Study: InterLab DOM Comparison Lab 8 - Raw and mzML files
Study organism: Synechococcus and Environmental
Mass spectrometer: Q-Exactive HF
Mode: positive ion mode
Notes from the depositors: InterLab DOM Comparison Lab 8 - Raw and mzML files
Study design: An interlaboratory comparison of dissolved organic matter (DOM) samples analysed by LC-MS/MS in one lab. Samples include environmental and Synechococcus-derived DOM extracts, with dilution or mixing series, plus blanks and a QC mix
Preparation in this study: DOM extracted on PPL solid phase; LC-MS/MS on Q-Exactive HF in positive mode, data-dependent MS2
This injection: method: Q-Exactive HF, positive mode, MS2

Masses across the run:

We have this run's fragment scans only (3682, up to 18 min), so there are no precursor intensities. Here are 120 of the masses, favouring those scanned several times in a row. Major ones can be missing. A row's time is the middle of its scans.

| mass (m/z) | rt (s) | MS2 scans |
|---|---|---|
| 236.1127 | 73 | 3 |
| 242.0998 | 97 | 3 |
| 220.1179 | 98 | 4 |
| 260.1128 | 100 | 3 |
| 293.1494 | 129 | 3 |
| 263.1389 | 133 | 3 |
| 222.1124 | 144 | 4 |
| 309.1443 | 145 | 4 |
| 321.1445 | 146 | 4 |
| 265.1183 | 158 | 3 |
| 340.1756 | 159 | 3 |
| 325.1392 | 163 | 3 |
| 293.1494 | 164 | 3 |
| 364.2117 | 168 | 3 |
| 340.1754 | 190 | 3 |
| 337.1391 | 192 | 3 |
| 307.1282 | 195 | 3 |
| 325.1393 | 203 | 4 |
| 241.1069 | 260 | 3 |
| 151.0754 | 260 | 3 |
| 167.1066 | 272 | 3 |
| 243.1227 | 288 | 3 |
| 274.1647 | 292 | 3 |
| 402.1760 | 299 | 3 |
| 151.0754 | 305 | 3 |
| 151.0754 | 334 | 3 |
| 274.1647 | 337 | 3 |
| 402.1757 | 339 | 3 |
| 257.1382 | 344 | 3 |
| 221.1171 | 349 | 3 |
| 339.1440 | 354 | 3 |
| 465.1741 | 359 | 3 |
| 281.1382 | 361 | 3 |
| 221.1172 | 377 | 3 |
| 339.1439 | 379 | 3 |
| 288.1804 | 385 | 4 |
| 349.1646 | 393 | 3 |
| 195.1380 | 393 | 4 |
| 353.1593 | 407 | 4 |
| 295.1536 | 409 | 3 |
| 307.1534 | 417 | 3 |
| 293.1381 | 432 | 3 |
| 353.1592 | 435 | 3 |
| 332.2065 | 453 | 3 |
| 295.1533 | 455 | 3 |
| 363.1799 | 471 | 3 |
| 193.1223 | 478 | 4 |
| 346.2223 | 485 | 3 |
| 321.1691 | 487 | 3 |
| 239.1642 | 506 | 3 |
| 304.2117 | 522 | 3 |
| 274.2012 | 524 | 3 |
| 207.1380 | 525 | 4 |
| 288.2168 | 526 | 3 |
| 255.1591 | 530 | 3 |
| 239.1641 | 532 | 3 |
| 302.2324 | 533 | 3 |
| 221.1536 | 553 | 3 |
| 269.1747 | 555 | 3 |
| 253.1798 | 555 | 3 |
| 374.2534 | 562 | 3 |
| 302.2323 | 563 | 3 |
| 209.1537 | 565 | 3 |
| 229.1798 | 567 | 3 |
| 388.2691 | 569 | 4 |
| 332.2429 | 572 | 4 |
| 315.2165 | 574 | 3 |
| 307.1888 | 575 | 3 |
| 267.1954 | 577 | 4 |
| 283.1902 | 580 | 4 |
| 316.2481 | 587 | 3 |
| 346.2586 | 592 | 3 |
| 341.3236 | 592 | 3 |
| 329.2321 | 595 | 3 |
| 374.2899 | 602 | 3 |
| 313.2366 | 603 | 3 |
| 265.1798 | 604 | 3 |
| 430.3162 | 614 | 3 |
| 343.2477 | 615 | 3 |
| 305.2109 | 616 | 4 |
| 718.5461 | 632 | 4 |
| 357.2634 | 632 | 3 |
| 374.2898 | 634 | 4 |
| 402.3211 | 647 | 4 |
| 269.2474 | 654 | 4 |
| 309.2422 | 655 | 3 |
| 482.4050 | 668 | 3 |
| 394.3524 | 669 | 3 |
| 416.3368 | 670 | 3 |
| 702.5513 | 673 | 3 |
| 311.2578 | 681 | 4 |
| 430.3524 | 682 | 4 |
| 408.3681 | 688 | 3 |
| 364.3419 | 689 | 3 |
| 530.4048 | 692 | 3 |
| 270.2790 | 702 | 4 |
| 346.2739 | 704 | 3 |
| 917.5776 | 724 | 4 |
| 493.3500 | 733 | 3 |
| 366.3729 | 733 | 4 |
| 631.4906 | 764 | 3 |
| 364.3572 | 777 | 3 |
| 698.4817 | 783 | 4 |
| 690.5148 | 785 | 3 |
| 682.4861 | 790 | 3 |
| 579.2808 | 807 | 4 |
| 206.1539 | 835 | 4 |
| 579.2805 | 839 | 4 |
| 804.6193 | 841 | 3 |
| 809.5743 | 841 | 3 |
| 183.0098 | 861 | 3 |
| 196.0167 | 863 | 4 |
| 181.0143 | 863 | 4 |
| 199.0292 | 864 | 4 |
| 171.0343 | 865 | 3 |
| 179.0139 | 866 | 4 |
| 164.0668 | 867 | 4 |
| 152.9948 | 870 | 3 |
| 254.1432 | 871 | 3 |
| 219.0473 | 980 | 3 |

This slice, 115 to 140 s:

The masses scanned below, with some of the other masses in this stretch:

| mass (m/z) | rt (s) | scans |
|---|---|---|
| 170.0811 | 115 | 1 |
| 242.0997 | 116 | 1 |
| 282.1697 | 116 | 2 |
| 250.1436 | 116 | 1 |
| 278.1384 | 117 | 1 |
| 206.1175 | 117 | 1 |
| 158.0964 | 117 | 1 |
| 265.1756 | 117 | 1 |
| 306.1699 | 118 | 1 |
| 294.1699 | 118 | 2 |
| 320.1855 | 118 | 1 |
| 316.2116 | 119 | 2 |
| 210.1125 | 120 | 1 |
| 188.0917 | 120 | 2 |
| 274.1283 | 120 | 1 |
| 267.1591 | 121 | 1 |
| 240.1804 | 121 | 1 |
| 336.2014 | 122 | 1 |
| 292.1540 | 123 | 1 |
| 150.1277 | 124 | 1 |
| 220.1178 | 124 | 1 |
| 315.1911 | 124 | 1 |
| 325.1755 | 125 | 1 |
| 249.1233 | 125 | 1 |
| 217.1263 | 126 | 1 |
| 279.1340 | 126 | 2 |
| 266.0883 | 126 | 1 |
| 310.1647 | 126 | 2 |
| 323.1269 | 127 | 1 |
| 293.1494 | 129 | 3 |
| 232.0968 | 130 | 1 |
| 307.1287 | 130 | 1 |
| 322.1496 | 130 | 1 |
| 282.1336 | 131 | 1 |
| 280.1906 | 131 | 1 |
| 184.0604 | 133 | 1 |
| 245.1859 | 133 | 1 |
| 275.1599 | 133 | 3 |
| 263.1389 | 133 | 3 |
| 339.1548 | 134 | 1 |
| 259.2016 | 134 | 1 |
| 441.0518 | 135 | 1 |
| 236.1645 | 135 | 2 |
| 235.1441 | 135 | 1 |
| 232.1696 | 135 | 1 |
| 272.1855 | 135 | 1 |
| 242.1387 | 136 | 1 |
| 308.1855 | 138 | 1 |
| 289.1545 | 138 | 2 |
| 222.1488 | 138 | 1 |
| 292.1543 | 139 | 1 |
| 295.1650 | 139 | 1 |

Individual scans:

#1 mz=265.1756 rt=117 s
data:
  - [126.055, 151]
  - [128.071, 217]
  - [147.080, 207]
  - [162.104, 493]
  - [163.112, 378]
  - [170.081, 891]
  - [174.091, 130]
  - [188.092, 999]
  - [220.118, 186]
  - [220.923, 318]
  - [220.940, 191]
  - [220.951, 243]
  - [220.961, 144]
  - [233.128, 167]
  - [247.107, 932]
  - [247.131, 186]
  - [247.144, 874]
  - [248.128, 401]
Best ion formula, uncertain: C11H25N2O5+.

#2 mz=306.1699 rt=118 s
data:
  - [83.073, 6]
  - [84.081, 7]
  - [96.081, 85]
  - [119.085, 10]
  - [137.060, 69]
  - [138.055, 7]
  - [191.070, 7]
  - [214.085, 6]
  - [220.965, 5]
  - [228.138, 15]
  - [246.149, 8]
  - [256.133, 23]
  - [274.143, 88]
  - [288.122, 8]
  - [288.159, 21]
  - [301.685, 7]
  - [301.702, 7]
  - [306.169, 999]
Ion C17H24NO4+, likely [M+H]+ of C17H23NO4; structure open. Confidence 0.78.
Peak formulas, by exact mass: 306.169: C17H24NO4+ (precursor); 256.133: C16H18NO2+; 246.149: C15H20NO2+ loss of C2H4O2; 228.138: C15H18NO+ loss of C2H6O3; 191.070: C11H11O3+; 138.055: C7H8NO2+; 137.060: C8H9O2+; 119.085: C9H11+; 96.081: C6H10N+; 84.081: C5H10N+
Chance of each structure for C17H23NO4 [M+H]+: COC1CC=C2CCN3CCCC4(O)COC(=O)C=C4C23C1 (0.18); none of these (0.82)

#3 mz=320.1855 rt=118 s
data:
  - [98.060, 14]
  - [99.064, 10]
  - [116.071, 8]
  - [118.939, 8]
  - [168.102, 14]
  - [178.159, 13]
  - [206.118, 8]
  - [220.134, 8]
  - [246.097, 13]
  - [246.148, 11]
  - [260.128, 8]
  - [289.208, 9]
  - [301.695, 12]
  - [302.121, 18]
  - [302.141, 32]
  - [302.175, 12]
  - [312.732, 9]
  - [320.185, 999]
Best ion formula, uncertain: C18H26NO4+.

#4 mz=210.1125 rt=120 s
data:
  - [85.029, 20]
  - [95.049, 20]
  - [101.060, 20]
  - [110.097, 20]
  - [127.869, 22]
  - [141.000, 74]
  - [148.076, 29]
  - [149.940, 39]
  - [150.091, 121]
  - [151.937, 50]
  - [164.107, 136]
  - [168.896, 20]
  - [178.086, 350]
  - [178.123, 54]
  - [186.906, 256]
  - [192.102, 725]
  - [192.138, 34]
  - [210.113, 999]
Composition C11H16NO3+; not identified further. Confidence 1.00.
Peak formulas, by exact mass: 210.113: C11H16NO3+ (precursor); 192.102: C11H14NO2+ loss of H2O; 178.086: C10H12NO2+ loss of CH4O; 164.107: C10H14NO+ loss of CH2O2; 150.091: C9H12NO+ loss of C2H4O2

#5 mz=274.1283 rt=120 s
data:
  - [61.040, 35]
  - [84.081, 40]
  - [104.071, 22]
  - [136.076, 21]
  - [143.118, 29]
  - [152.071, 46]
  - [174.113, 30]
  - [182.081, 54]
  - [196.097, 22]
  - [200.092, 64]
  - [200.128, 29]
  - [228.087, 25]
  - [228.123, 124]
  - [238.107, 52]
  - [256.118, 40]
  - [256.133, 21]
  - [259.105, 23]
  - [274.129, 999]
Ion C12H20NO6+, likely [M+H]+ of C12H19NO6; structure open. Confidence 0.94. Class: Carboxylic acids and derivatives.
Peak formulas, by exact mass: 274.129: C12H20NO6+ (precursor); 259.105: C11H17NO6+•; 256.118: C12H18NO5+ loss of H2O; 228.123: C11H18NO4+ loss of CH2O2; 228.087: C10H14NO5+ loss of C2H6O; 200.128: C10H18NO3+ loss of C2H2O3; 200.092: C9H14NO4+ loss of C3H6O2; 196.097: C10H14NO3+ loss of C2H6O3; 182.081: C9H12NO3+ loss of C3H8O3; 174.113: C8H16NO3+; 152.071: C8H10NO2+; 136.076: C8H10NO+; 104.071: C4H10NO2+; 84.081: C5H10N+

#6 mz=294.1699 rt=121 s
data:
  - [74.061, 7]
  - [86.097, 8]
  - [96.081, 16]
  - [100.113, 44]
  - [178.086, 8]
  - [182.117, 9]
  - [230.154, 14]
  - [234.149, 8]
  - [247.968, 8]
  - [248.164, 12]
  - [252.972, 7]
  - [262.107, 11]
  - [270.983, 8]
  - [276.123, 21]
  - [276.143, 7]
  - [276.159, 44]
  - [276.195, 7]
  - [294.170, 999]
Composition C16H24NO4+; not identified further. Confidence 0.93.
Peak formulas, by exact mass: 294.170: C16H24NO4+ (precursor); 276.159: C16H22NO3+ loss of H2O; 248.164: C15H22NO2+ loss of CH2O2; 234.149: C14H20NO2+ loss of C2H4O2; 230.154: C15H20NO+ loss of CH2O2 + H2O; 182.117: C10H16NO2+; 178.086: C10H12NO2+; 100.113: C6H14N+; 96.081: C6H10N+; 86.097: C5H12N+; 74.061: C3H8NO+

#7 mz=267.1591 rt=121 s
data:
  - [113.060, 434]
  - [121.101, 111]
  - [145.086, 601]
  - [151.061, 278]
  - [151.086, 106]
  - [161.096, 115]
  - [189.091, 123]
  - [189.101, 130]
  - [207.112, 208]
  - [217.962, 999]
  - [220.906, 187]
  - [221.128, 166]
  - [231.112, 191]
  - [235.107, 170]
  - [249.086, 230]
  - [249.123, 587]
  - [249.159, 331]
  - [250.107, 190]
Neutral losses: C6H10O4 to 121.101. Low-mass fragments fit 161.096 C11H13O+, 145.086 C7H13O3+, 121.101 C9H13+, 113.060 C6H9O2+.

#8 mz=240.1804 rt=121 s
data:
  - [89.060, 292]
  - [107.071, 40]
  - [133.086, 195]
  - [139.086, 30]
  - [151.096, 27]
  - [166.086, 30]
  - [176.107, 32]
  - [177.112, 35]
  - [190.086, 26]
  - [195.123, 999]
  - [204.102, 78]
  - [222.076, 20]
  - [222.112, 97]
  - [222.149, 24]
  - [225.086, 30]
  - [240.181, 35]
Ion C10H26NO5+, likely [M+NH4]+ of C10H22O5; structure open. Confidence 0.82.
Peak formulas, by exact mass: 240.181: C10H26NO5+ (precursor); 195.123: C8H19O5+ loss of C2H7N; 107.071: C4H11O3+; 89.060: C4H9O2+
Chance of each structure for C10H22O5 [M+NH4]+: 3,6,9,12-Tetraoxatetradecan-1-ol, CCOCCOCCOCCOCCO (0.49); none of these (0.51)

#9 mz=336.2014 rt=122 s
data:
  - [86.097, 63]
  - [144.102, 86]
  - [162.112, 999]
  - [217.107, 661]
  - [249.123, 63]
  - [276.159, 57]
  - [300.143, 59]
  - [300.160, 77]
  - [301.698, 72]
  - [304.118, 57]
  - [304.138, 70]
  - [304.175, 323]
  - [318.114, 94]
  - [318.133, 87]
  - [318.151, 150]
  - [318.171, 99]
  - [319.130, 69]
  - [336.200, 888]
Best ion formula, uncertain: C15H30NO7+. This scan alone may not settle the call. Confidence 0.76.
Peak formulas, by exact mass: 336.200: C15H30NO7+ (precursor); 217.107: C10H17O5+; 162.112: C7H16NO3+; 144.102: C7H14NO2+; 86.097: C5H12N+

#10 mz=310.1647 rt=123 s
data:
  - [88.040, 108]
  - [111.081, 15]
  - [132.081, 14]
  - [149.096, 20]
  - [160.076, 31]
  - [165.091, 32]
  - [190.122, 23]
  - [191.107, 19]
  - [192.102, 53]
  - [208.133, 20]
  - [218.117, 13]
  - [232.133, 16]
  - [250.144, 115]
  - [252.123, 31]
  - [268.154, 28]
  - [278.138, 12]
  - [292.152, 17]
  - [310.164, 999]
Composition C16H24NO5+; not identified further. Confidence 1.00.
Peak formulas, by exact mass: 310.164: C16H24NO5+ (precursor); 278.138: C15H20NO4+ loss of CH4O; 252.123: C13H18NO4+ loss of C3H6O; 250.144: C14H20NO3+ loss of C2H4O2; 232.133: C14H18NO2+ loss of C2H6O3; 218.117: C13H16NO2+ loss of C3H8O3; 208.133: C12H18NO2+; 192.102: C11H14NO2+; 191.107: C12H15O2+; 190.122: C12H16NO+; 165.091: C10H13O2+; 160.076: C10H10NO+; 149.096: C10H13O+; 132.081: C9H10N+; 111.081: C7H11O+; 88.040: C3H6NO2+

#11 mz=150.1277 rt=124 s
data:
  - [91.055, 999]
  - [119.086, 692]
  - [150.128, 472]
Composition C10H16N+; not identified further. Confidence 1.00.
Peak formulas, by exact mass: 150.128: C10H16N+ (precursor); 119.086: C9H11+ loss of CH5N; 91.055: C7H7+ loss of C3H9N

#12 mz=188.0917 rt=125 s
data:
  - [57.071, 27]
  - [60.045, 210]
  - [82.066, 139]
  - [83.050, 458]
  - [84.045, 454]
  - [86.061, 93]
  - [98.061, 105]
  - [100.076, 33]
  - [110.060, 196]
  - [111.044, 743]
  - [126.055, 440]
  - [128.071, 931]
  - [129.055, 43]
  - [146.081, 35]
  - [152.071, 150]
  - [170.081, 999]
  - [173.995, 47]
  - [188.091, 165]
Composition C8H14NO4+; not identified further. Possibly formed in the source. Confidence 1.00.
Peak formulas, by exact mass: 188.091: C8H14NO4+ (precursor); 170.081: C8H12NO3+ loss of H2O; 152.071: C8H10NO2+ loss of 2 H2O; 129.055: C6H9O3+ loss of C2H5NO; 128.071: C6H10NO2+ loss of C2H4O2; 126.055: C6H8NO2+ loss of C2H6O2; 111.044: C6H7O2+ loss of C2H7NO2; 110.060: C6H8NO+ loss of C2H6O3; 98.061: C5H8NO+ loss of C3H6O3; 86.061: C4H8NO+; 84.045: C4H6NO+; 83.050: C5H7O+; 82.066: C5H8N+; 60.045: C2H6NO+

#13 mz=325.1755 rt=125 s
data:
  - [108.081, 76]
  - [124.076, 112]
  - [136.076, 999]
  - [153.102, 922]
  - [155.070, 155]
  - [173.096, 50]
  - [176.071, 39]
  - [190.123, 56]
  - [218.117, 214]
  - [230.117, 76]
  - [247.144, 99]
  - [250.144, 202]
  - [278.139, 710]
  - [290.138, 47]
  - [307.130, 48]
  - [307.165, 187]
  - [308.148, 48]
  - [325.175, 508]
Composition C16H25N2O5+; not identified further. Confidence 0.98.
Peak formulas, by exact mass: 325.175: C16H25N2O5+ (precursor); 307.165: C16H23N2O4+ loss of H2O; 278.139: C15H20NO4+ loss of CH5NO; 250.144: C14H20NO3+ loss of C2H5NO2; 247.144: C14H19N2O2+ loss of C2H6O3; 230.117: C14H16NO2+; 218.117: C13H16NO2+; 190.123: C12H16NO+; 173.096: C12H13O+; 155.070: C8H11O3+; 153.102: C8H13N2O+; 136.076: C8H10NO+; 124.076: C7H10NO+; 108.081: C7H10N+

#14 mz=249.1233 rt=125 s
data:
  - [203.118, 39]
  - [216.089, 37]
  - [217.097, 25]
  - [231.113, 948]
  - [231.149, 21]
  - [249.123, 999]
Ion C13H17N2O3+, likely [M+H]+ of C13H16N2O3; structure open. Confidence 0.90.
Peak formulas, by exact mass: 249.123: C13H17N2O3+ (precursor); 231.113: C13H15N2O2+ loss of H2O; 203.118: C12H15N2O+ loss of CH2O2
Chance of each structure for C13H16N2O3 [M+H]+: Cc1c(N)c(O)c2c(C)c3n(c2c1O)CCC3O (0.05); Cc1c(CO)c2c(n1C)C(=O)C=C(N(C)C)C2=O (0.05); CC1=C(N2CC2)C(=O)C(CCO)=C(N2CC2)C1=O (0.03); none of these (0.87)

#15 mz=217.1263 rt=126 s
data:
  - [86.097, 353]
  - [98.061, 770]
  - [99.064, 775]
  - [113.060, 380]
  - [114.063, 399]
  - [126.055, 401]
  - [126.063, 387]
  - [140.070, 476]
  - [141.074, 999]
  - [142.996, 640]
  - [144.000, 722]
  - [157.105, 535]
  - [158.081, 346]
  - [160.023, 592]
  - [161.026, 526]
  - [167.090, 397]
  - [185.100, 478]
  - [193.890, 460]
Neutral losses: CH4O to 185.100, C2H4O2 to 157.105, C3H9NO2 to 126.063. Low-mass fragments fit 113.060 C6H9O2+.

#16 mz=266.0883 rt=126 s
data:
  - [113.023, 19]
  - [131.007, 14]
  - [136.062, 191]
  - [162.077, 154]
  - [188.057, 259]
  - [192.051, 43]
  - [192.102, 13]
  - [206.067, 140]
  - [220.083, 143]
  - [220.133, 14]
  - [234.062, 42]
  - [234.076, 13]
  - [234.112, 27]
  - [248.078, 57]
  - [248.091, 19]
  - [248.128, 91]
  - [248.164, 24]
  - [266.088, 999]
Ion C10H12N5O4+, likely [M+H]+ of C10H11N5O4; structure open. Confidence 0.87. Class: Carboxylic acids and derivatives.
Peak formulas, by exact mass: 266.088: C10H12N5O4+ (precursor); 248.078: C10H10N5O3+ loss of H2O; 234.062: C9H8N5O3+ loss of CH4O; 220.083: C9H10N5O2+ loss of CH2O2; 206.067: C8H8N5O2+ loss of C2H4O2; 192.051: C7H6N5O2+ loss of C3H6O2; 188.057: C8H6N5O+ loss of C2H6O3; 136.062: C5H6N5+; 113.023: C5H5O3+

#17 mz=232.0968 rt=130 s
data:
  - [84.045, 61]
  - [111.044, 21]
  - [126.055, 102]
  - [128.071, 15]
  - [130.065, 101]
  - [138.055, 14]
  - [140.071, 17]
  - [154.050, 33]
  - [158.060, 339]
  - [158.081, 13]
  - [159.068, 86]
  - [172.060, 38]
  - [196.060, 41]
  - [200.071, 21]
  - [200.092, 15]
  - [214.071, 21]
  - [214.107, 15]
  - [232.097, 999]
Composition C13H14NO3+; not identified further. Confidence 0.99.
Peak formulas, by exact mass: 232.097: C13H14NO3+ (precursor); 200.071: C12H10NO2+ loss of CH4O; 159.068: C10H9NO+•; 158.060: C10H8NO+ loss of C3H6O2; 154.050: C7H8NO3+ loss of C6H6; 140.071: C7H10NO2+ loss of C6H4O; 138.055: C7H8NO2+ loss of C6H6O; 130.065: C9H8N+; 128.071: C6H10NO2+; 126.055: C6H8NO2+; 111.044: C6H7O2+; 84.045: C4H6NO+

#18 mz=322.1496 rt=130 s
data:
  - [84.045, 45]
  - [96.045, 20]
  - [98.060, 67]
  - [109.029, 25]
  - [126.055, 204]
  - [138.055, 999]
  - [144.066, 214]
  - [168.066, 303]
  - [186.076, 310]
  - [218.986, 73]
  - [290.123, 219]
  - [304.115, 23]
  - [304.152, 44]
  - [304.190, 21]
Ion C13H24NO8+, likely [M+H]+ of C13H23NO8; structure open. Confidence 0.99.
Peak formulas, by exact mass: 290.123: C12H20NO7+ loss of CH4O; 186.076: C8H12NO4+; 168.066: C8H10NO3+; 144.066: C6H10NO3+; 138.055: C7H8NO2+; 126.055: C6H8NO2+; 98.060: C5H8NO+; 84.045: C4H6NO+

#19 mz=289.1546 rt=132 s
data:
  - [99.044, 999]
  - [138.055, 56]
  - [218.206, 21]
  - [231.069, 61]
Best ion formula, uncertain: C16H21N2O3+. Confidence 0.89.
Peak formulas, by exact mass: 138.055: C7H8NO2+; 99.044: C5H7O2+

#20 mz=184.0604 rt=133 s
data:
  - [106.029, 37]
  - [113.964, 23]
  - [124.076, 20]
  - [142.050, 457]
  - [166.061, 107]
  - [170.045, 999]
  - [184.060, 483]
Ion C8H10NO4+, likely [M+H]+ of C8H9NO4; structure open. Confidence 0.97.
Peak formulas, by exact mass: 184.060: C8H10NO4+ (precursor); 170.045: C7H8NO4+ loss of CH2; 142.050: C6H8NO3+ loss of C2H2O
Chance of each structure for C8H9NO4 [M+H]+: methyl 5-(dihydroxymethyl)pyridine-2-carboxylate, COC(=O)c1ccc(C(O)O)cn1 (0.16); none of these (0.84)

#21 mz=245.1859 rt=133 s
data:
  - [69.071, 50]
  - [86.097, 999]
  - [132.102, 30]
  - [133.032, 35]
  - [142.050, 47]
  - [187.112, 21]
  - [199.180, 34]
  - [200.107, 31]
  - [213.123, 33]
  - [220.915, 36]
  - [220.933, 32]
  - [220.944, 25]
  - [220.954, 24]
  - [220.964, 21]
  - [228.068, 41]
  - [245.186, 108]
Ion C12H25N2O3+, likely [M+H]+ of C12H24N2O3; structure open. Confidence 0.94.
Peak formulas, by exact mass: 245.186: C12H25N2O3+ (precursor); 86.097: C5H12N+; 69.071: C5H9+
Chance of each structure for C12H24N2O3 [M+H]+: Isoleucylisoleucine, CCC(C)C(N)C(=O)NC(C(=O)O)C(C)CC (0.06); Leucylleucine, CC(C)CC(N)C(=O)NC(CC(C)C)C(=O)O (0.05); H-Leu-Ile-OH, CCC(C)C(NC(=O)C(N)CC(C)C)C(=O)O (0.05); H-Ile-Leu-OH, CCC(C)C(N)C(=O)NC(CC(C)C)C(=O)O (0.04); none of these (0.80)

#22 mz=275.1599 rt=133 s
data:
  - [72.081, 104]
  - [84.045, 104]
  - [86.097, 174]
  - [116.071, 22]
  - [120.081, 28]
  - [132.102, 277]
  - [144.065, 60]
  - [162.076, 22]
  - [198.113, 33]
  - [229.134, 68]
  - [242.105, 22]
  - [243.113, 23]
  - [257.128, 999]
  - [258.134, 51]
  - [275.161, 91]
Ion C12H23N2O5+, likely [M+H]+ of C12H22N2O5; structure open.

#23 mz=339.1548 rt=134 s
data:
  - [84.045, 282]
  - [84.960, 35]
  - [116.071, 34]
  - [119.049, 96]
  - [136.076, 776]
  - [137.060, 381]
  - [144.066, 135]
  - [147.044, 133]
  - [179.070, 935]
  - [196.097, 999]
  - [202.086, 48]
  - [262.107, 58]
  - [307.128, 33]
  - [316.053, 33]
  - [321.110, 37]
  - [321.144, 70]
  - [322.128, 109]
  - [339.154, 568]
Composition C16H23N2O6+; not identified further. Confidence 1.00. Class: Carboxylic acids and derivatives.
Peak formulas, by exact mass: 339.154: C16H23N2O6+ (precursor); 322.128: C16H20NO6+ loss of NH3; 321.144: C16H21N2O5+ loss of H2O; 262.107: C14H16NO4+ loss of C2H7NO2; 202.086: C12H12NO2+; 196.097: C10H14NO3+; 179.070: C10H11O3+; 147.044: C9H7O2+; 144.066: C6H10NO3+; 137.060: C8H9O2+; 136.076: C8H10NO+; 119.049: C8H7O+; 84.045: C4H6NO+

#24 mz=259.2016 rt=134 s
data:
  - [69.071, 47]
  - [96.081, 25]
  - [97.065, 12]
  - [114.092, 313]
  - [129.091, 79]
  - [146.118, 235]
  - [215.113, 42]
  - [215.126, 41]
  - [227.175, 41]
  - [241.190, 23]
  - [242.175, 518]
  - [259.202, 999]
Ion C13H27N2O3+, likely [M+H]+ of C13H26N2O3; structure open. Confidence 0.98.
Peak formulas, by exact mass: 259.202: C13H27N2O3+ (precursor); 242.175: C13H24NO3+ loss of NH3; 227.175: C12H23N2O2+ loss of CH4O; 146.118: C7H16NO2+; 129.091: C7H13O2+; 114.092: C6H12NO+; 96.081: C6H10N+; 69.071: C5H9+
Chance of each structure for C13H26N2O3 [M+H]+: methyl 6-(6-aminohexanoylamino)hexanoate, COC(=O)CCCCCNC(=O)CCCCCN (in silico) (0.21); none of these (0.79)

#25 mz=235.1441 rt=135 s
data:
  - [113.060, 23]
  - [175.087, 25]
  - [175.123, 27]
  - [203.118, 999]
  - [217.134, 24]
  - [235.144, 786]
Ion C13H19N2O2+, likely [M+H]+ of C13H18N2O2; structure open. Confidence 0.74.
Peak formulas, by exact mass: 235.144: C13H19N2O2+ (precursor); 203.118: C12H15N2O+ loss of CH4O

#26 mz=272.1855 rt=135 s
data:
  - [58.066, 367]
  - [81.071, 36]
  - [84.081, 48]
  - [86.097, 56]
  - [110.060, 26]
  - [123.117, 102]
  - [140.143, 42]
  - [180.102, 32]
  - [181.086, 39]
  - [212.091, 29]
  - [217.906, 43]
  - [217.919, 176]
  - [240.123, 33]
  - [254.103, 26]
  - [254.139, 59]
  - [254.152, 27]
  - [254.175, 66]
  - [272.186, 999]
Ion C14H26NO4+, likely [M+H]+ of C14H25NO4; structure open. Confidence 0.94.
Peak formulas, by exact mass: 272.186: C14H26NO4+ (precursor); 254.175: C14H24NO3+ loss of H2O; 140.143: C9H18N+; 123.117: C9H15+; 110.060: C6H8NO+; 86.097: C5H12N+; 84.081: C5H10N+; 81.071: C6H9+; 58.066: C3H8N+
Chance of each structure for C14H25NO4 [M+H]+: CC1(C)CC(OC(=O)CCCC(=O)O)CC(C)(C)N1 (0.16); none of these (0.84)

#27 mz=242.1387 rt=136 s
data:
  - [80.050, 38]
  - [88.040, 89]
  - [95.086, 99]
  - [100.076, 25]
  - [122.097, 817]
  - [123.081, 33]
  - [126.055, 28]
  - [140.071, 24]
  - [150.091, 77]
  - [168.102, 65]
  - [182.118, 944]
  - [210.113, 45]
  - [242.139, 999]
Composition C12H20NO4+; not identified further. Confidence 1.00.
Peak formulas, by exact mass: 242.139: C12H20NO4+ (precursor); 210.113: C11H16NO3+ loss of CH4O; 182.118: C10H16NO2+ loss of C2H4O2; 168.102: C9H14NO2+ loss of C3H6O2; 150.091: C9H12NO+ loss of C3H8O3; 122.097: C8H12N+; 95.086: C7H11+; 88.040: C3H6NO2+; 80.050: C5H6N+

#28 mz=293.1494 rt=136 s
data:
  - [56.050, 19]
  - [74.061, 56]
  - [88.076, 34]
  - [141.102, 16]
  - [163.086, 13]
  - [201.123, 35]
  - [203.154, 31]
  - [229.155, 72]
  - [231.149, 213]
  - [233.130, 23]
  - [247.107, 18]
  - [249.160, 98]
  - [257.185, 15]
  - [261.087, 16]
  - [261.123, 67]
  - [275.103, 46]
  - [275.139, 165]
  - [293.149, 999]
Composition C15H21N2O4+; not identified further. Confidence 0.99.
Peak formulas, by exact mass: 293.149: C15H21N2O4+ (precursor); 275.139: C15H19N2O3+ loss of H2O; 261.123: C14H17N2O3+ loss of CH4O; 249.160: C14H21N2O2+ loss of CO2; 247.107: C13H15N2O3+ loss of C2H6O; 233.130: C13H17N2O2+ loss of C2H4O2; 231.149: C14H19N2O+ loss of CH2O3; 203.154: C13H19N2+ loss of C2H2O4; 201.123: C9H17N2O3+ loss of C6H4O; 163.086: C9H11N2O+; 141.102: C7H13N2O+; 88.076: C4H10NO+; 74.061: C3H8NO+; 56.050: C3H6N+

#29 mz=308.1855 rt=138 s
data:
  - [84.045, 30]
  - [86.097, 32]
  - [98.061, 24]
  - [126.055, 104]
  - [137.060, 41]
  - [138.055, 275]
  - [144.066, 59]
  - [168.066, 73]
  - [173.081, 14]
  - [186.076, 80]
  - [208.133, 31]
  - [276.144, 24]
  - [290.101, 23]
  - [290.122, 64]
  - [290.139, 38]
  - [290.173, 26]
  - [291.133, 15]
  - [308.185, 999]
Ion C17H26NO4+, likely [M+H]+ of C17H25NO4; structure open. Confidence 0.78.
Peak formulas, by exact mass: 308.185: C17H26NO4+ (precursor); 208.133: C12H18NO2+; 186.076: C8H12NO4+; 173.081: C8H13O4+; 168.066: C8H10NO3+; 144.066: C6H10NO3+; 138.055: C7H8NO2+; 137.060: C8H9O2+; 126.055: C6H8NO2+; 98.061: C5H8NO+; 86.097: C5H12N+; 84.045: C4H6NO+

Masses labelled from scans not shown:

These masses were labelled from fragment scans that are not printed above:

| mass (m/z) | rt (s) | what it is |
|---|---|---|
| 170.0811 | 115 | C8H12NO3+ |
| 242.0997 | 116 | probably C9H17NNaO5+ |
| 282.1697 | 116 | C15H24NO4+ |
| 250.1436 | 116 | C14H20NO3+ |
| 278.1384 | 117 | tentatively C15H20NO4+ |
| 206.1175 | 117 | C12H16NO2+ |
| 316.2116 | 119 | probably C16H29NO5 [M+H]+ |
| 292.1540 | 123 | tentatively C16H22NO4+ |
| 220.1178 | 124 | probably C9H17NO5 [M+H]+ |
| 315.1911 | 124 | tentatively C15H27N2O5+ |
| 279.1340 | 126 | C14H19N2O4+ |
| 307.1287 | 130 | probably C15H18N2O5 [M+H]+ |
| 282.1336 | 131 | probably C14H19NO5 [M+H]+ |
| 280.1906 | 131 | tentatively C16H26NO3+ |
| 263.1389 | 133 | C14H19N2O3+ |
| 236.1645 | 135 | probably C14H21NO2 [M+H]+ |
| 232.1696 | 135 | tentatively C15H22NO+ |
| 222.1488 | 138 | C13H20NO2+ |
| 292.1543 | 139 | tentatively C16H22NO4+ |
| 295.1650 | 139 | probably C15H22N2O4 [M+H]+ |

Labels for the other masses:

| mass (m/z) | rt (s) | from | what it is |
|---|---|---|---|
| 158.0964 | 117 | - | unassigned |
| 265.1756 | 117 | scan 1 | tentatively C11H25N2O5+ |
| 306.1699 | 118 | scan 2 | probably C17H23NO4 [M+H]+ |
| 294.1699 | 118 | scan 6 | C16H24NO4+ |
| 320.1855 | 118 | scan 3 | tentatively C18H26NO4+ |
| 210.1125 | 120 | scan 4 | C11H16NO3+ |
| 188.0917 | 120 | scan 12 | C8H14NO4+ |
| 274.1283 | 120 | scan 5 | probably C12H19NO6 [M+H]+ |
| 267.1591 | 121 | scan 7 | unassigned |
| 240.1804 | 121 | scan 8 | probably C10H22O5 [M+NH4]+ |
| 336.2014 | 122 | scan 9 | tentatively C15H30NO7+ |
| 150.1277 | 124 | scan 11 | C10H16N+ |
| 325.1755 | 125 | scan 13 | C16H25N2O5+ |
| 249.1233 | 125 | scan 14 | probably C13H16N2O3 [M+H]+ |
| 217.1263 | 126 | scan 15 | unassigned |
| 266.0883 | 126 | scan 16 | probably C10H11N5O4 [M+H]+ |
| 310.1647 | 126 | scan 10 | C16H24NO5+ |
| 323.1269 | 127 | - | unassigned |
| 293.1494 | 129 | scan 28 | C15H21N2O4+ |
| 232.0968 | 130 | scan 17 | C13H14NO3+ |
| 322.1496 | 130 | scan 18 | probably C13H23NO8 [M+H]+ |
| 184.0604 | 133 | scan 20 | probably C8H9NO4 [M+H]+ |
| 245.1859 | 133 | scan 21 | probably C12H24N2O3 [M+H]+ |
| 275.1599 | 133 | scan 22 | probably C12H22N2O5 [M+H]+ |
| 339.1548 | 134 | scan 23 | C16H23N2O6+ |
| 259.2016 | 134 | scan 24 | probably C13H26N2O3 [M+H]+ |
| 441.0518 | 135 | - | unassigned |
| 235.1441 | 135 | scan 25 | probably C13H18N2O2 [M+H]+ |
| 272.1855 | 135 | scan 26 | probably C14H25NO4 [M+H]+ |
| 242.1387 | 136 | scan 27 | C12H20NO4+ |
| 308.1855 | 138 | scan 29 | probably C17H25NO4 [M+H]+ |
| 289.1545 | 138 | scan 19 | tentatively C16H21N2O3+ |